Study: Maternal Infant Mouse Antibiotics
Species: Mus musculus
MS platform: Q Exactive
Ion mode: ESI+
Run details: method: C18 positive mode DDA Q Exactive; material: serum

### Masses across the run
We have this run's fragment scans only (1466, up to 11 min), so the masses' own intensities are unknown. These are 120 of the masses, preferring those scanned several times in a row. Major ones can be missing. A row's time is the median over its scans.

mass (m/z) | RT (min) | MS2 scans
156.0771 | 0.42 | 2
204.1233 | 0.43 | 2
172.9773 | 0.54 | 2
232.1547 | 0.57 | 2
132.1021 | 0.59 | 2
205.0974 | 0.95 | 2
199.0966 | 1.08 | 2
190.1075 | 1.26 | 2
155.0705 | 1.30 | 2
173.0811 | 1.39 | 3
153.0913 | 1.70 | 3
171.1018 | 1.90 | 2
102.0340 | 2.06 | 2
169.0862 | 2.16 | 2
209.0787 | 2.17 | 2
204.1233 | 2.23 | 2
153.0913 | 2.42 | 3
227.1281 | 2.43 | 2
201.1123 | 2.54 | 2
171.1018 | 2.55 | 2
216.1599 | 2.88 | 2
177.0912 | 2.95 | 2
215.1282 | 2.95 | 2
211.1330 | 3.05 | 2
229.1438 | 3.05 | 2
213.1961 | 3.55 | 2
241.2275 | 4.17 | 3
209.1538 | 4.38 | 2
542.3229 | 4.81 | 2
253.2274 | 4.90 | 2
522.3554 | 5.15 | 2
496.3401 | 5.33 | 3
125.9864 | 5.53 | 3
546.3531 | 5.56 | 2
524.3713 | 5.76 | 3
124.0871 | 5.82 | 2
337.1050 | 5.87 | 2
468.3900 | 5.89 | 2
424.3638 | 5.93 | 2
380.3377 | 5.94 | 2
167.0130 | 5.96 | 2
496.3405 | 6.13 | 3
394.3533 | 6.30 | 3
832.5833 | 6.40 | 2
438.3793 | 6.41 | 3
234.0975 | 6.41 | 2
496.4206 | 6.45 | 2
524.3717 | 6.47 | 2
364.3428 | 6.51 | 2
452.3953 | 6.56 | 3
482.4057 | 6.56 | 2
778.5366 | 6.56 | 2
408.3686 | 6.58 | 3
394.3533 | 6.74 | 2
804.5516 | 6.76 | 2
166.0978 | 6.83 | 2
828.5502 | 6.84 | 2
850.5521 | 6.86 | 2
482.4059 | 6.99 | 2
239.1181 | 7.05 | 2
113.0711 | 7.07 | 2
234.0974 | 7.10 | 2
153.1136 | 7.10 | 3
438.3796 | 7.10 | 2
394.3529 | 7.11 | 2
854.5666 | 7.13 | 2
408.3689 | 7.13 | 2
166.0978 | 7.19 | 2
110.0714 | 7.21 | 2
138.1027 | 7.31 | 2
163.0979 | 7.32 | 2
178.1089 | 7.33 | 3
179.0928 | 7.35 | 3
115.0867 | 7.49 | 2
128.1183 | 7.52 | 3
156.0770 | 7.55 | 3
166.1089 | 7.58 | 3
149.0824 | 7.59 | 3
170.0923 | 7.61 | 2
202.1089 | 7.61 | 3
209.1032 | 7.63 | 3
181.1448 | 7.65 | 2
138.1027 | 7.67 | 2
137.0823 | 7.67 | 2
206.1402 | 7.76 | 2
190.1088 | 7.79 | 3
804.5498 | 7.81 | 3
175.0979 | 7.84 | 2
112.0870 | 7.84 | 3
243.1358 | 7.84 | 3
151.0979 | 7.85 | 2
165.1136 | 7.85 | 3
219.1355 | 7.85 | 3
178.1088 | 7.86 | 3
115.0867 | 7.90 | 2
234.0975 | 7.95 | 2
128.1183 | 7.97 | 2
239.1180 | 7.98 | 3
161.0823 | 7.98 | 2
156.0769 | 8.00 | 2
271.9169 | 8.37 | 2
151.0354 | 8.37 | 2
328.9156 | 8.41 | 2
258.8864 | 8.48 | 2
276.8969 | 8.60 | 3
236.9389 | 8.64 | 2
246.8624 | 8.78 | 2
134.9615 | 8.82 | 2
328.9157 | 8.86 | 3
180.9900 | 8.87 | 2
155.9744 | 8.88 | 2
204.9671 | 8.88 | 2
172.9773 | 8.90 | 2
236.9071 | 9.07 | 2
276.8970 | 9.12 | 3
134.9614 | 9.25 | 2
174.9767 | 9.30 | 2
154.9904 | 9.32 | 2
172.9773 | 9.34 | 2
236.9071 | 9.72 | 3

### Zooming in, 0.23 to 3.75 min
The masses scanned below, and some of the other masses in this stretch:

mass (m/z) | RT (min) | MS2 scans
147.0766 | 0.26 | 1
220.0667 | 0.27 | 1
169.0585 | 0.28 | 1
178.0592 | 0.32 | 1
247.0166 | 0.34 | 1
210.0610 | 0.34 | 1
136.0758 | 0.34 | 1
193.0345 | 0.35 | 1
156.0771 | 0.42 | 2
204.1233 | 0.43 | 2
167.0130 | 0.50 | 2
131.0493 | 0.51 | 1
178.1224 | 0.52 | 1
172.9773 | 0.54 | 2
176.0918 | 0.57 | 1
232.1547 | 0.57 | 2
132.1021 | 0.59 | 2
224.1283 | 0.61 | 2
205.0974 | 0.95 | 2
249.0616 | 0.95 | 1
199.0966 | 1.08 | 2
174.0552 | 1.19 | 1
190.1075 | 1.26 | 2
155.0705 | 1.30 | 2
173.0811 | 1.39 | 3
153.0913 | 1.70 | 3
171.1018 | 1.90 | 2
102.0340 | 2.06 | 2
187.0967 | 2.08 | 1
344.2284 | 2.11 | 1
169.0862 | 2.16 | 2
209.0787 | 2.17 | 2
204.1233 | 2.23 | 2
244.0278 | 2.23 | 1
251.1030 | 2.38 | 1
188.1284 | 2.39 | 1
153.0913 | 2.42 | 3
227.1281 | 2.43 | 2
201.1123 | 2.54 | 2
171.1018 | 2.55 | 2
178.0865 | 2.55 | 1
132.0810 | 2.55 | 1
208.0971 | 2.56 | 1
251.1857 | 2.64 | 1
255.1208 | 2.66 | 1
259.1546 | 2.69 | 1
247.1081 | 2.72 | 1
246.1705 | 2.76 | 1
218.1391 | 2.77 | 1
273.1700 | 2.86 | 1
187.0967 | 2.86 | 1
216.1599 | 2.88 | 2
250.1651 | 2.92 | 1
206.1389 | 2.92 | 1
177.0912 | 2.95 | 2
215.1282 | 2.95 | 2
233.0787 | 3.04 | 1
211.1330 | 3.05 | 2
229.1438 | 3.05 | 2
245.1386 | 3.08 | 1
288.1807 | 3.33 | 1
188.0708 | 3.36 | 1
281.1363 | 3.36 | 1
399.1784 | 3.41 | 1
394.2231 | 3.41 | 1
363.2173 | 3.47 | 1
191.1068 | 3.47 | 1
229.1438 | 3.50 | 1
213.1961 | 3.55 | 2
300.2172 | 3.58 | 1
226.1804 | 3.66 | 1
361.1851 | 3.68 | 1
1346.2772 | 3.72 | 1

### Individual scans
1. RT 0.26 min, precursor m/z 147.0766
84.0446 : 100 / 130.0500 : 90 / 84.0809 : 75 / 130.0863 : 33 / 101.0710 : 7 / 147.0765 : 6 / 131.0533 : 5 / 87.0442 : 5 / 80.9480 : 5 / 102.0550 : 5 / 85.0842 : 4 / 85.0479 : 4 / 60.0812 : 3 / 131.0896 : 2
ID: Likely Glutamine, NC(=O)CCC(N)C(=O)O (C5H10N2O3, [M+H]+). Class: Carboxylic acids and derivatives.
Possible structures for C5H10N2O3 [M+H]+ (probability):
Glutamine, NC(=O)CCC(N)C(=O)O: 0.89
something else: 0.11
Annotated peaks:
m/z 147.0765 C5H11N2O3+ (precursor)
m/z 130.0500 C5H8NO3+
m/z 102.0550 C4H8NO2+
m/z 101.0710 C4H9N2O+
m/z 87.0442 C4H7O2+
m/z 84.0446 C4H6NO+

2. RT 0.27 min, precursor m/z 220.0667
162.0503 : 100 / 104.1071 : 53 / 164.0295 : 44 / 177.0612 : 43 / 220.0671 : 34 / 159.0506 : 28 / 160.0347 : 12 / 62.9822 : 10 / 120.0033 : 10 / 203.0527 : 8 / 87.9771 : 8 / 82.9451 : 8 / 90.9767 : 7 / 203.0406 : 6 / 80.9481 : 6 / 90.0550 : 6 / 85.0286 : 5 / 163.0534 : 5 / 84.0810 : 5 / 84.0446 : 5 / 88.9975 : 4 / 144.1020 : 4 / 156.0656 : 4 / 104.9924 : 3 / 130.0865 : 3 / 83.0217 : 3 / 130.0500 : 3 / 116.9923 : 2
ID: Precursor loses HNCO to 177.0612.

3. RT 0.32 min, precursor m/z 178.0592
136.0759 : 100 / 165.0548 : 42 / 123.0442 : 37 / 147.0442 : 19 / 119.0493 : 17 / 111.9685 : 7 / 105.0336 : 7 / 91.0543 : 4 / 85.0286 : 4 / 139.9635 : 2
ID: Ion formula C6H9N3NaO2+; adduct and structure open. This ion alone may not settle the call. Much of the strong signal is not assigned to this ion.

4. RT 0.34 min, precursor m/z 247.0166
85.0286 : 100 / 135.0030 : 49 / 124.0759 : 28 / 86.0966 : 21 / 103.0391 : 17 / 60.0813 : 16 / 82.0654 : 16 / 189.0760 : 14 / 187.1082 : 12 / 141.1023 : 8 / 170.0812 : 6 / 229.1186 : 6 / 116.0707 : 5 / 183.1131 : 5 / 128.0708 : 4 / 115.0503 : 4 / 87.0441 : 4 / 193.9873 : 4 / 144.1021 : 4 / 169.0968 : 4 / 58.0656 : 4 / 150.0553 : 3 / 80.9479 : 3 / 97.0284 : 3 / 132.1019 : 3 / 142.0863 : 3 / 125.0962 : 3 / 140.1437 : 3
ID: Not annotated.

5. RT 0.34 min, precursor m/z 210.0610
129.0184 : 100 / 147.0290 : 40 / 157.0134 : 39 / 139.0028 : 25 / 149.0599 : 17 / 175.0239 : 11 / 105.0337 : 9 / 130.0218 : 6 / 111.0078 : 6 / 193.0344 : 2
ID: [M+NH4]+, C6H8O7, O=C(O)CC(O)(CC(=O)O)C(=O)O, Citric acid [level 2].
Annotated peaks:
m/z 193.0344 C6H9O7+
m/z 175.0239 C6H7O6+
m/z 157.0134 C6H5O5+
m/z 147.0290 C5H7O5+
m/z 129.0184 C5H5O4+
m/z 111.0078 C5H3O3+

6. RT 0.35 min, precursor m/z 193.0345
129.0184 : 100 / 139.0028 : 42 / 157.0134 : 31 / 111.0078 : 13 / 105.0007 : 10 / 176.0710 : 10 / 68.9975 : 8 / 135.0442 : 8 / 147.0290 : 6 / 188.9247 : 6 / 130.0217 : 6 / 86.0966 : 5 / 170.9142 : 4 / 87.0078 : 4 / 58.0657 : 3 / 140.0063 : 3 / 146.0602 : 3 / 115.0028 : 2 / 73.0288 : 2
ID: Appears at about the same time as scan 5, and together they fit one molecule, C6H8O7, as [M+NH4]+ there and [M+H]+ here. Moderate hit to Citric acid, O=C(O)CC(O)(CC(=O)O)C(=O)O; C6H8O7 as [M+H]+. The formula is firmer than the structure.
Annotated peaks:
m/z 157.0134 C6H5O5+
m/z 147.0290 C5H7O5+
m/z 129.0184 C5H5O4+
m/z 115.0028 C4H3O4+
m/z 111.0078 C5H3O3+
m/z 87.0078 C3H3O3+
m/z 68.9975 C3HO2+

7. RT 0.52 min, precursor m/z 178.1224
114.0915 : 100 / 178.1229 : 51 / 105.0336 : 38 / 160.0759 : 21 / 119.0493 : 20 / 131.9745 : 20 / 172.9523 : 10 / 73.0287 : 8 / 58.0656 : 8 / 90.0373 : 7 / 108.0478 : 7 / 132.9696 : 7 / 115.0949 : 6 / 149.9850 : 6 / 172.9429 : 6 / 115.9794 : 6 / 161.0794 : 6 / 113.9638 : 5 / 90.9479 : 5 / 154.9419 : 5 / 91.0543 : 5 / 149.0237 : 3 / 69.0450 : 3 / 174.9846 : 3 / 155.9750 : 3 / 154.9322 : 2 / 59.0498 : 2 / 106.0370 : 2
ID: Ion C11H16NO+, likely [M+H]+ of C11H15NO; structure open. This scan alone may not settle the call.
Possible structures for C11H15NO [M+H]+ (probability):
Rebemide, CCN(CC)C(=O)c1ccccc1: 0.12
2-[ethyl(methyl)amino]-1-phenylethanone, CCN(C)CC(=O)c1ccccc1: 0.04
something else: 0.84
Annotated peaks:
m/z 178.1229 C11H16NO+ (precursor)
m/z 119.0493 C8H7O+
m/z 114.0915 C6H12NO+
m/z 105.0336 C7H5O+
m/z 91.0543 C7H7+
m/z 58.0656 C3H8N+

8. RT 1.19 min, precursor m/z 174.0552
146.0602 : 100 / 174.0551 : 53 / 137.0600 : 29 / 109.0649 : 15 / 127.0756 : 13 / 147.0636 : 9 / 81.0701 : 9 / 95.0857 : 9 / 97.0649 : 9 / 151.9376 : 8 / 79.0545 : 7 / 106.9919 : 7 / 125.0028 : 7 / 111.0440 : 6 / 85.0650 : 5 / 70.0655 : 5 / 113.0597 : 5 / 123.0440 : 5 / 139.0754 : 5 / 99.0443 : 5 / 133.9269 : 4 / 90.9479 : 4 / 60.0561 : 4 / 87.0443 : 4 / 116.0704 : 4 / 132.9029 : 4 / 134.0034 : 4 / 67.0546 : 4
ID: Ion C10H8NO2+, likely [M+H]+ of C10H7NO2; structure open.
Annotated peaks:
m/z 174.0551 C10H8NO2+ (precursor)
m/z 146.0602 C9H8NO+

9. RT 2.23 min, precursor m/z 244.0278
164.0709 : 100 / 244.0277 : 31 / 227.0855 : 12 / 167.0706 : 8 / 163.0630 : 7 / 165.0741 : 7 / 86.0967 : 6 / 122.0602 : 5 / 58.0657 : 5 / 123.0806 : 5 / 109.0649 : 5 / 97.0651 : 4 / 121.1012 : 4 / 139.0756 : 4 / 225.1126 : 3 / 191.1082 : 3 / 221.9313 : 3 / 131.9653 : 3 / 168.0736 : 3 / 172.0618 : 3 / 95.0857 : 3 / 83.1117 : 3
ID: Precursor loses SO3 to 164.0709. Ranked ion formulas (unconfirmed): C9H10NO5S+, score 0.72. If right, neutral C9H9NO5S, [M+H]+. Assuming C9H10NO5S+: assigned ions: 164.0709 C9H10NO2+, 122.0602 C7H8NO+, 109.0649 C7H9O+.

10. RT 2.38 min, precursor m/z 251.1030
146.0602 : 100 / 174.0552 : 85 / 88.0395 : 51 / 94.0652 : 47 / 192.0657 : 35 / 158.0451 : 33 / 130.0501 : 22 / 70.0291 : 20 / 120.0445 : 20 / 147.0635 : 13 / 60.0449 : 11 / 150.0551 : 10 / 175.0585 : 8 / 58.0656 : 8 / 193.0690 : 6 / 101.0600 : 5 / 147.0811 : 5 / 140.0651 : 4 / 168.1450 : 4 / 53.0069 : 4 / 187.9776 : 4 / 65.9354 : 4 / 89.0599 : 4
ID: C12H14N2O4, [M+H]+, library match (level 2). SMILES CC(=O)NC(CC(=O)c1ccccc1N)C(=O)O No standard was run, so an isomer is possible.
Annotated peaks:
m/z 192.0657 C10H10NO3+ from *C(CC(=O)c1ccccc1N)C(=O)O
m/z 174.0552 C10H8NO2+
m/z 158.0451 C6H8NO4+ from *C(=O)CC(NC(C)=O)C(=O)O
m/z 150.0551 C8H8NO2+
m/z 146.0602 C9H8NO+
m/z 130.0501 C5H8NO3+ from *CC(NC(C)=O)C(=O)O
m/z 120.0445 C7H6NO+ from *C(=O)c1ccccc1N
m/z 94.0652 C6H8N+ from *c1ccccc1N
m/z 88.0395 C3H6NO2+
m/z 70.0291 C3H4NO+
m/z 60.0449 C2H6NO+

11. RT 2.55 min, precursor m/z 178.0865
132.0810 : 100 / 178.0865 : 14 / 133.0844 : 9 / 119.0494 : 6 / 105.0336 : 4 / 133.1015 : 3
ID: Ion C10H12NO2+, likely [M+H]+ of C10H11NO2; structure open.
Possible structures for C10H11NO2 [M+H]+ (probability):
1,2,3,4-Tetrahydroisoquinoline-3-carboxylic acid, O=C(O)C1Cc2ccccc2CN1: 0.12
O=C(O)C1NCCc2ccccc21: 0.03
something else: 0.85
Annotated peaks:
m/z 178.0865 C10H12NO2+ (precursor)
m/z 132.0810 C9H10N+
m/z 119.0494 C8H7O+
m/z 105.0336 C7H5O+

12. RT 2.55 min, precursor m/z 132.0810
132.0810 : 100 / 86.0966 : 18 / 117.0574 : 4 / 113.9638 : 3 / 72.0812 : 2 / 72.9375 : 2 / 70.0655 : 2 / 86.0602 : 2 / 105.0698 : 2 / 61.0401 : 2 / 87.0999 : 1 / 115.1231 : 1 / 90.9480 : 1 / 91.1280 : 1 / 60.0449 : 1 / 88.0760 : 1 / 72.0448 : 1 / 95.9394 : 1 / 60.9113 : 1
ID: Best ion formula, uncertain: C9H10N+.

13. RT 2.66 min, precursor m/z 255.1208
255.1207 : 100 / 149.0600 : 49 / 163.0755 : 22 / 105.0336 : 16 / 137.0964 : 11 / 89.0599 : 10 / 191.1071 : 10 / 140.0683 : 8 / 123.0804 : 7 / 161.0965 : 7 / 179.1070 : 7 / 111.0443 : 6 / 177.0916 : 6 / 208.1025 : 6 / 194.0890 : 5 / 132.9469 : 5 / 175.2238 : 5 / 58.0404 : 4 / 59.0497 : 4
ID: Ion C11H20NaO5+, likely [M+Na]+ of C11H20O5; structure open. This ion alone may not settle the call.
Annotated peaks:
m/z 255.1207 C11H20NaO5+ (precursor)
m/z 179.1070 C11H15O2+
m/z 177.0916 C11H13O2+
m/z 163.0755 C10H11O2+
m/z 161.0965 C11H13O+
m/z 149.0600 C9H9O2+
m/z 137.0964 C9H13O+
m/z 123.0804 C8H11O+
m/z 111.0443 C6H7O2+
m/z 105.0336 C7H5O+
m/z 89.0599 C4H9O2+
m/z 59.0497 C3H7O+

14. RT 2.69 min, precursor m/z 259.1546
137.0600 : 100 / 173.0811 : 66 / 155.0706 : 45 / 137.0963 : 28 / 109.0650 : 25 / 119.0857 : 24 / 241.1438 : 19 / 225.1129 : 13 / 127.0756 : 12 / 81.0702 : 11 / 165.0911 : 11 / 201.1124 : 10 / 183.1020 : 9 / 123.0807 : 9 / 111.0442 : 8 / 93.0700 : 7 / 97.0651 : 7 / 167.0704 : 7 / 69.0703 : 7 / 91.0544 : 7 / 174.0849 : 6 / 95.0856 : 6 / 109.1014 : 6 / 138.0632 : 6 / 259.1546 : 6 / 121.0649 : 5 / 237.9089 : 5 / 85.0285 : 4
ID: Ion C13H23O5+, likely [M+H]+ of C13H22O5; structure open.
Annotated peaks:
m/z 259.1546 C13H23O5+ (precursor)
m/z 241.1438 C13H21O4+
m/z 225.1129 C12H17O4+
m/z 201.1124 C10H17O4+
m/z 183.1020 C10H15O3+
m/z 173.0811 C8H13O4+
m/z 165.0911 C10H13O2+
m/z 155.0706 C8H11O3+
m/z 137.0963 C9H13O+
m/z 137.0600 C8H9O2+
m/z 127.0756 C7H11O2+
m/z 123.0807 C8H11O+
m/z 121.0649 C8H9O+
m/z 119.0857 C9H11+
m/z 111.0442 C6H7O2+
m/z 109.1014 C8H13+
m/z 109.0650 C7H9O+
m/z 97.0651 C6H9O+
m/z 95.0856 C7H11+
m/z 93.0700 C7H9+
m/z 91.0544 C7H7+
m/z 85.0285 C4H5O2+
m/z 81.0702 C6H9+
m/z 69.0703 C5H9+

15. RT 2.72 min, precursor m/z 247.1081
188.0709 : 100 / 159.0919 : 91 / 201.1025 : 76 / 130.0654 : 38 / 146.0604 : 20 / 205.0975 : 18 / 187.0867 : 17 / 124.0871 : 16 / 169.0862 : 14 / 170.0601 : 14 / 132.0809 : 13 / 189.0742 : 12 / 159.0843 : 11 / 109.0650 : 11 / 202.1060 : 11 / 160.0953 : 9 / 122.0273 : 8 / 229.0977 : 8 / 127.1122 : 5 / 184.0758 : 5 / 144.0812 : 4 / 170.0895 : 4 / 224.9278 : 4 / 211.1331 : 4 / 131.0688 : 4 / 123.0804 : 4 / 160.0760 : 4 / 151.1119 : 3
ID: Tentative: N-Acetyltryptophan (C13H14N2O3, [M+H]+), CC(=O)NC(Cc1c[nH]c2ccccc12)C(=O)O, or a close isomer.
Annotated peaks:
m/z 229.0977 C13H13N2O2+
m/z 205.0975 C11H13N2O2+
m/z 201.1025 C12H13N2O+
m/z 188.0709 C11H10NO2+
m/z 187.0867 C11H11N2O+
m/z 184.0758 C12H10NO+
m/z 170.0601 C11H8NO+
m/z 160.0760 C10H10NO+
m/z 159.0919 C10H11N2+
m/z 146.0604 C9H8NO+
m/z 144.0812 C10H10N+
m/z 132.0809 C9H10N+
m/z 130.0654 C9H8N+

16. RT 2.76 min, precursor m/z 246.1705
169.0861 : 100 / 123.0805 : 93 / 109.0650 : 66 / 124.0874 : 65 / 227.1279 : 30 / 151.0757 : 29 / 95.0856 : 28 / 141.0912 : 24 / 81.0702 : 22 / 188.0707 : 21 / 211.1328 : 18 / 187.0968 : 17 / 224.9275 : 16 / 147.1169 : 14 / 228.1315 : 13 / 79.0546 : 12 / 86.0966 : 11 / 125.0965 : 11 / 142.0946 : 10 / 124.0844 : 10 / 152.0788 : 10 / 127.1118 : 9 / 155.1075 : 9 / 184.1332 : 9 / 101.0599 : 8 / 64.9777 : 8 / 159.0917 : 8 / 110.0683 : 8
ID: Ion C12H24NO4+, likely [M+NH4]+ of C12H20O4; structure open.
Annotated peaks:
m/z 211.1328 C12H19O3+
m/z 187.0968 C9H15O4+
m/z 184.1332 C10H18NO2+
m/z 169.0861 C9H13O3+
m/z 155.1075 C9H15O2+
m/z 151.0757 C9H11O2+
m/z 147.1169 C11H15+
m/z 141.0912 C8H13O2+
m/z 127.1118 C8H15O+
m/z 125.0965 C8H13O+
m/z 123.0805 C8H11O+
m/z 109.0650 C7H9O+
m/z 101.0599 C5H9O2+
m/z 95.0856 C7H11+
m/z 81.0702 C6H9+
m/z 79.0546 C6H7+

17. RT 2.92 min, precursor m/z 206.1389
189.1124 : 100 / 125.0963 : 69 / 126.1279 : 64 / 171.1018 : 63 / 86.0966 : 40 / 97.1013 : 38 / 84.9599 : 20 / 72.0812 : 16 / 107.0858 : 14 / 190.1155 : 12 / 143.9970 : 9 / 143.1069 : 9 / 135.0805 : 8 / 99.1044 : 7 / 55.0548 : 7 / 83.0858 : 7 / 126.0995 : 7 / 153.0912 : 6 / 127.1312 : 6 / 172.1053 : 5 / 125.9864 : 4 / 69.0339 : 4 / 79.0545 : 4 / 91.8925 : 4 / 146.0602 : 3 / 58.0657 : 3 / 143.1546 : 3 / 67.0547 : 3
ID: Ion formula C9H20NO4+; adduct and structure open.
Annotated peaks:
m/z 189.1124 C9H17O4+
m/z 171.1018 C9H15O3+
m/z 153.0912 C9H13O2+
m/z 143.1069 C8H15O2+
m/z 135.0805 C9H11O+
m/z 125.0963 C8H13O+
m/z 107.0858 C8H11+
m/z 97.1013 C7H13+
m/z 83.0858 C6H11+
m/z 79.0545 C6H7+
m/z 69.0339 C4H5O+
m/z 55.0548 C4H7+

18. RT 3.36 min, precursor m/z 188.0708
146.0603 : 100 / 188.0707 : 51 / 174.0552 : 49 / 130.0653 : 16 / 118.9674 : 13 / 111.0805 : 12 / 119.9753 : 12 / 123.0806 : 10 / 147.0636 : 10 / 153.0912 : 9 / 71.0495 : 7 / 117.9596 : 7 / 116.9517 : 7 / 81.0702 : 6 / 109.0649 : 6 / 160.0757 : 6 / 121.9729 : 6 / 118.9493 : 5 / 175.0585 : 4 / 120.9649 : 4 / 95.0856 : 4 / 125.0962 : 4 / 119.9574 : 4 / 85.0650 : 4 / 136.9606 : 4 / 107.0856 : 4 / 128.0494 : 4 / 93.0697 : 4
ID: Ion formula C11H10NO2+; adduct and structure open.
Annotated peaks:
m/z 188.0707 C11H10NO2+ (precursor)
m/z 174.0552 C10H8NO2+
m/z 160.0757 C10H10NO+
m/z 146.0603 C9H8NO+
m/z 130.0653 C9H8N+

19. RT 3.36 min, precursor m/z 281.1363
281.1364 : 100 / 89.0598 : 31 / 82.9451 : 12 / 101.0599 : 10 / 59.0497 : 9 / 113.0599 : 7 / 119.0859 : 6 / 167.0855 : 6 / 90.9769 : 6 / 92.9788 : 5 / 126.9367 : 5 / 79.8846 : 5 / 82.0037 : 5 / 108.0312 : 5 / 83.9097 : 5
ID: Ion formula C13H22NaO5+; adduct and structure open. This ion alone may not settle the call.
Annotated peaks:
m/z 281.1364 C13H22NaO5+ (precursor)
m/z 119.0859 C9H11+
m/z 113.0599 C6H9O2+
m/z 101.0599 C5H9O2+
m/z 89.0598 C4H9O2+
m/z 59.0497 C3H7O+

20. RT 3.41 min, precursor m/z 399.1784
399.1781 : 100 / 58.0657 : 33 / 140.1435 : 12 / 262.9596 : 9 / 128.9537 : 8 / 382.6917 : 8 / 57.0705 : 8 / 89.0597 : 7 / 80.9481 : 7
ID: Best ion formula, uncertain: C21H28NaO6+. This ion alone may not settle the call.

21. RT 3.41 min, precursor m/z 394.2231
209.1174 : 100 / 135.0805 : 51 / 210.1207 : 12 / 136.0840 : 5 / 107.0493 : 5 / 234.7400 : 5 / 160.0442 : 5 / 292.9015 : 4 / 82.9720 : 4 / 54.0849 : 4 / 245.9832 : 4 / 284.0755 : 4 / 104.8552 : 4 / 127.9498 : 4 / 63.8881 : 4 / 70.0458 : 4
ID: Likely Bisphenol A bis(2,3-dihydroxypropyl) ether, CC(C)(c1ccc(OCC(O)CO)cc1)c1ccc(OCC(O)CO)cc1 (C21H28O6, [M+NH4]+). This scan alone may not settle the call.
Possible structures for C21H28O6 [M+NH4]+ (probability):
Bisphenol A bis(2,3-dihydroxypropyl) ether, CC(C)(c1ccc(OCC(O)CO)cc1)c1ccc(OCC(O)CO)cc1: 0.72
something else: 0.28
Annotated peaks:
m/z 209.1174 C12H17O3+ from *C(C)(C)c1ccc(OCC(O)CO)cc1
m/z 135.0805 C9H11O+
m/z 107.0493 C7H7O+

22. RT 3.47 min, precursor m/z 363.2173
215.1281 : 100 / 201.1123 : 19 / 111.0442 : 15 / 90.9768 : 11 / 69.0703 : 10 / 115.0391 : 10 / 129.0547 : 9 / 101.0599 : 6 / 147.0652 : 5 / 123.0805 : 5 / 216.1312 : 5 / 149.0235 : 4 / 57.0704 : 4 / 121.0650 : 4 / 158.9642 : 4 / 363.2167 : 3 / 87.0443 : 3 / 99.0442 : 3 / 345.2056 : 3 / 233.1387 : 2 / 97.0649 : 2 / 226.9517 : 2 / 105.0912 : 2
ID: Ion C21H31O5+, likely [M+H]+ of C21H30O5; structure open.
Annotated peaks:
m/z 363.2167 C21H31O5+ (precursor)
m/z 215.1281 C11H19O4+
m/z 201.1123 C10H17O4+
m/z 149.0235 C8H5O3+
m/z 147.0652 C6H11O4+
m/z 129.0547 C6H9O3+
m/z 123.0805 C8H11O+
m/z 115.0391 C5H7O3+
m/z 111.0442 C6H7O2+
m/z 101.0599 C5H9O2+
m/z 69.0703 C5H9+

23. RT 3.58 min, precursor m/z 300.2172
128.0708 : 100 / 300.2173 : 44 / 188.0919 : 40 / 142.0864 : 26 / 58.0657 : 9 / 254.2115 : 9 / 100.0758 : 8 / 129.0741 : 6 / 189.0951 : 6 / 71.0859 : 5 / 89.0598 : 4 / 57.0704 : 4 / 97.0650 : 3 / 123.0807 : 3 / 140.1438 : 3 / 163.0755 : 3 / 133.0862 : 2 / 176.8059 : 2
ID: Ion C16H30NO4+, likely [M+H]+ of C16H29NO4; structure open.
Possible structures for C16H29NO4 [M+H]+ (probability):
4-(2-ethylhexoxy)-4-oxo-2-pyrrolidin-1-ylbutanoic acid, CCCCC(CC)COC(=O)CC(C(=O)O)N1CCCC1: 0.22
CCCCC(CC)COC(=O)CCN1CCCC1C(=O)O (in silico): 0.08
something else: 0.70
Annotated peaks:
m/z 300.2173 C16H30NO4+ (precursor)
m/z 254.2115 C15H28NO2+
m/z 188.0919 C8H14NO4+
m/z 142.0864 C7H12NO2+
m/z 128.0708 C6H10NO2+
m/z 100.0758 C5H10NO+
m/z 71.0859 C5H11+
m/z 58.0657 C3H8N+
m/z 57.0704 C4H9+

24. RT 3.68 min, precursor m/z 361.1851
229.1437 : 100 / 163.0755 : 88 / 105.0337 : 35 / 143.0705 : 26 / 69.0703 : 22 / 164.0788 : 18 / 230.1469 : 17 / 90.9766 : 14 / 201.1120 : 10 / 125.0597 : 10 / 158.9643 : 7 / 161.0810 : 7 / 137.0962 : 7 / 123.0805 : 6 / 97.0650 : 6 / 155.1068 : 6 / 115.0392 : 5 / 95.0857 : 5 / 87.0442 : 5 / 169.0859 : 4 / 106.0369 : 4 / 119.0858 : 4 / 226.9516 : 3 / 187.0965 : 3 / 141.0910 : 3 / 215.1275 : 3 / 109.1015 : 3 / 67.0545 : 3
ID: Best ion formula, uncertain: C17H29O8+.
Annotated peaks:
m/z 229.1437 C12H21O4+
m/z 201.1120 C10H17O4+
m/z 169.0859 C9H13O3+
m/z 163.0755 C10H11O2+
m/z 161.0810 C7H13O4+
m/z 155.1068 C9H15O2+
m/z 143.0705 C7H11O3+
m/z 137.0962 C9H13O+
m/z 125.0597 C7H9O2+
m/z 123.0805 C8H11O+
m/z 119.0858 C9H11+
m/z 115.0392 C5H7O3+
m/z 105.0337 C7H5O+
m/z 97.0650 C6H9O+
m/z 95.0857 C7H11+
m/z 87.0442 C4H7O2+
m/z 69.0703 C5H9+

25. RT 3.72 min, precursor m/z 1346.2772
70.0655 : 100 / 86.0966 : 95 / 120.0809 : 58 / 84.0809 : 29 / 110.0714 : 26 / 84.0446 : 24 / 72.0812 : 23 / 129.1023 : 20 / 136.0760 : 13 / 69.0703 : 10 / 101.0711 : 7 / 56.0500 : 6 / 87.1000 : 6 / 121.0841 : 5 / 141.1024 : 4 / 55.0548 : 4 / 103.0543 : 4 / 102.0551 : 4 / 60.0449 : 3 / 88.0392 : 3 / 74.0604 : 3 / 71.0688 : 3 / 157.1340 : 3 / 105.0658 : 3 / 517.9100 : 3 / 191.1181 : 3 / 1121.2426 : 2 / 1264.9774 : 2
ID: Small ions: 136.0760 C8H10NO+, 129.1023 C6H13N2O+, 120.0809 C8H10N+, 110.0714 C5H8N3+, 101.0711 C4H9N2O+, 86.0966 C5H12N+, 84.0809 C5H10N+, 84.0446 C4H6NO+, 72.0812 C4H10N+, 70.0655 C4H8N+, 69.0703 C5H9+, 56.0500 C3H6N+. Possible markers: 120.0809 (phenylalanine immonium), 110.0714 (histidine immonium), 86.0966 (leucine or isoleucine immonium).

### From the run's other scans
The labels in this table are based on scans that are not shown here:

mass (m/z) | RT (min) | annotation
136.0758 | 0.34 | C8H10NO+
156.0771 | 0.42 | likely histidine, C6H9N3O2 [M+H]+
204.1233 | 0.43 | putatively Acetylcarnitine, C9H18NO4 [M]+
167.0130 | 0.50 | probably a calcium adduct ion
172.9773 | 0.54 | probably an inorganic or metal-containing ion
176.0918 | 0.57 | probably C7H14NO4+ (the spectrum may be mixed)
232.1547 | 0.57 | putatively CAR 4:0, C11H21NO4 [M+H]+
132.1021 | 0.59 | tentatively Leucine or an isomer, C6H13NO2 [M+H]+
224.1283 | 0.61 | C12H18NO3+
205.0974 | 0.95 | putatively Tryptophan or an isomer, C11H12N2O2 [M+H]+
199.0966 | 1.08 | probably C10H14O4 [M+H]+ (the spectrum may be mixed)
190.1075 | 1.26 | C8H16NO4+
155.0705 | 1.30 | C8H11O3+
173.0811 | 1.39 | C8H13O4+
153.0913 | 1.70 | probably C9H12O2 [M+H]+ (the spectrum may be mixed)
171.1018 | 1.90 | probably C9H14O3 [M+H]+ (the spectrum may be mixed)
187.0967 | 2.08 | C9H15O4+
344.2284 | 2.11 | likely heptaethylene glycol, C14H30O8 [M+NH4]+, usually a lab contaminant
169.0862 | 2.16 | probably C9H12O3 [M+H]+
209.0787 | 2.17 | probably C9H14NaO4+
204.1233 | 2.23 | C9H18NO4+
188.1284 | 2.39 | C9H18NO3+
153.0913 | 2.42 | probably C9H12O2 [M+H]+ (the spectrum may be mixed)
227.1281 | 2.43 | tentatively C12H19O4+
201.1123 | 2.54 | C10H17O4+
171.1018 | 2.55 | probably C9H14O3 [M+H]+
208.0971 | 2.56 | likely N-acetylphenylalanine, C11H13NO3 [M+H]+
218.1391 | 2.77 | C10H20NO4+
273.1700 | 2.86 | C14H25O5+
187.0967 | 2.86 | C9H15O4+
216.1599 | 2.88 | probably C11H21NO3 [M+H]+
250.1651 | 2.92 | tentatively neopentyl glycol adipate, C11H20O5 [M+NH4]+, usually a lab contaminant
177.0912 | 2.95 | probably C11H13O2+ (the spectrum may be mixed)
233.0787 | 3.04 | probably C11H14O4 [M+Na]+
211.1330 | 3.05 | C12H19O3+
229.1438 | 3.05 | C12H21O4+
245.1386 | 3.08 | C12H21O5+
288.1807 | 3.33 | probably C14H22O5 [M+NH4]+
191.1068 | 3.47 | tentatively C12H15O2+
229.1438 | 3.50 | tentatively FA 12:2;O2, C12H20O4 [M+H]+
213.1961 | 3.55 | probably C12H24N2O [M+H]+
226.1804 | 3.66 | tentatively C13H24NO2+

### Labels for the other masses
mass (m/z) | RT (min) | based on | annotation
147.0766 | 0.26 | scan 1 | likely Glutamine, C5H10N2O3 [M+H]+
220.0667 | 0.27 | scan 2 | unknown
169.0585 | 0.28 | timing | probably [M+Na]+ of the molecule that gives 147.0766 (likely Glutamine)
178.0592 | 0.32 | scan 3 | probably C6H9N3NaO2+ (the spectrum may be mixed)
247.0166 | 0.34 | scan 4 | unknown
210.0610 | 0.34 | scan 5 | putatively Citric acid, C6H8O7 [M+NH4]+
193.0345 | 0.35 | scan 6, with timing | probably [M+H]+ of the molecule that gives 210.0610 (putatively Citric acid)
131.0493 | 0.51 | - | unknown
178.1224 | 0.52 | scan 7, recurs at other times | probably C11H15NO [M+H]+ (perhaps background, or a peak's tail)
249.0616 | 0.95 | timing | probably [M+2Na-H]+ of the molecule that gives 205.0974 (putatively Tryptophan or an isomer)
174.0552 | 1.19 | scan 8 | probably C10H7NO2 [M+H]+
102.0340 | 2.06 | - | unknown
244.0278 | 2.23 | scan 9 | unknown
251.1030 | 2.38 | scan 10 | putatively CC(=O)NC(CC(=O)c1ccccc1N)C(=O)O, C12H14N2O4 [M+H]+
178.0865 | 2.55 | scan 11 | probably C10H11NO2 [M+H]+
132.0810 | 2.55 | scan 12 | tentatively C9H10N+
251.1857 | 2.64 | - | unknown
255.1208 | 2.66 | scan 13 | probably C11H20O5 [M+Na]+
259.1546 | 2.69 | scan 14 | probably C13H22O5 [M+H]+
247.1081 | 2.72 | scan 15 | tentatively N-Acetyltryptophan or an isomer, C13H14N2O3 [M+H]+
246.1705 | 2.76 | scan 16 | probably C12H20O4 [M+NH4]+
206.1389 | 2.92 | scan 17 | C9H20NO4+
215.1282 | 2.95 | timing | probably [M+H-H2O]+ of the molecule that gives 250.1651 (tentatively neopentyl glycol adipate), usually a lab contaminant
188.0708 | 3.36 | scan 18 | C11H10NO2+
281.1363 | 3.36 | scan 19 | probably C13H22NaO5+
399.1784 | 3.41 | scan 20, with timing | probably [M+Na]+ of the molecule that gives 394.2231 (likely Bisphenol A bis(2,3-dihydroxypropyl) ether), usually a lab contaminant
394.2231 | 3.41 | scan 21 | likely Bisphenol A bis(2,3-dihydroxypropyl) ether, C21H28O6 [M+NH4]+, usually a lab contaminant
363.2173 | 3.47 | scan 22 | probably C21H30O5 [M+H]+
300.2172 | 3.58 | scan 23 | probably C16H29NO4 [M+H]+
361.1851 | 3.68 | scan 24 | tentatively C17H29O8+
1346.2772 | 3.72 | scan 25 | unknown

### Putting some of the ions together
- At 0.26 min, 2 masses probably come from one molecule, likely Glutamine (C5H10N2O3): 147.0766 [M+H]+ and 169.0585 [M+Na]+.
- At 0.34 min, 2 masses probably come from one molecule, putatively Citric acid (C6H8O7): 210.0610 [M+NH4]+ and 193.0345 [M+H]+.
- At 0.95 min, 2 masses probably come from one molecule, putatively Tryptophan or an isomer (C11H12N2O2): 205.0974 [M+H]+ and 249.0616 [M+2Na-H]+.
- At 2.92 min, 2 masses probably come from one molecule, tentatively neopentyl glycol adipate (C11H20O5), usually a lab contaminant: 250.1651 [M+NH4]+ and 215.1282 [M+H-H2O]+.
- At 3.41 min, 2 masses probably come from one molecule, likely Bisphenol A bis(2,3-dihydroxypropyl) ether (C21H28O6), usually a lab contaminant: 394.2231 [M+NH4]+ and 399.1784 [M+Na]+.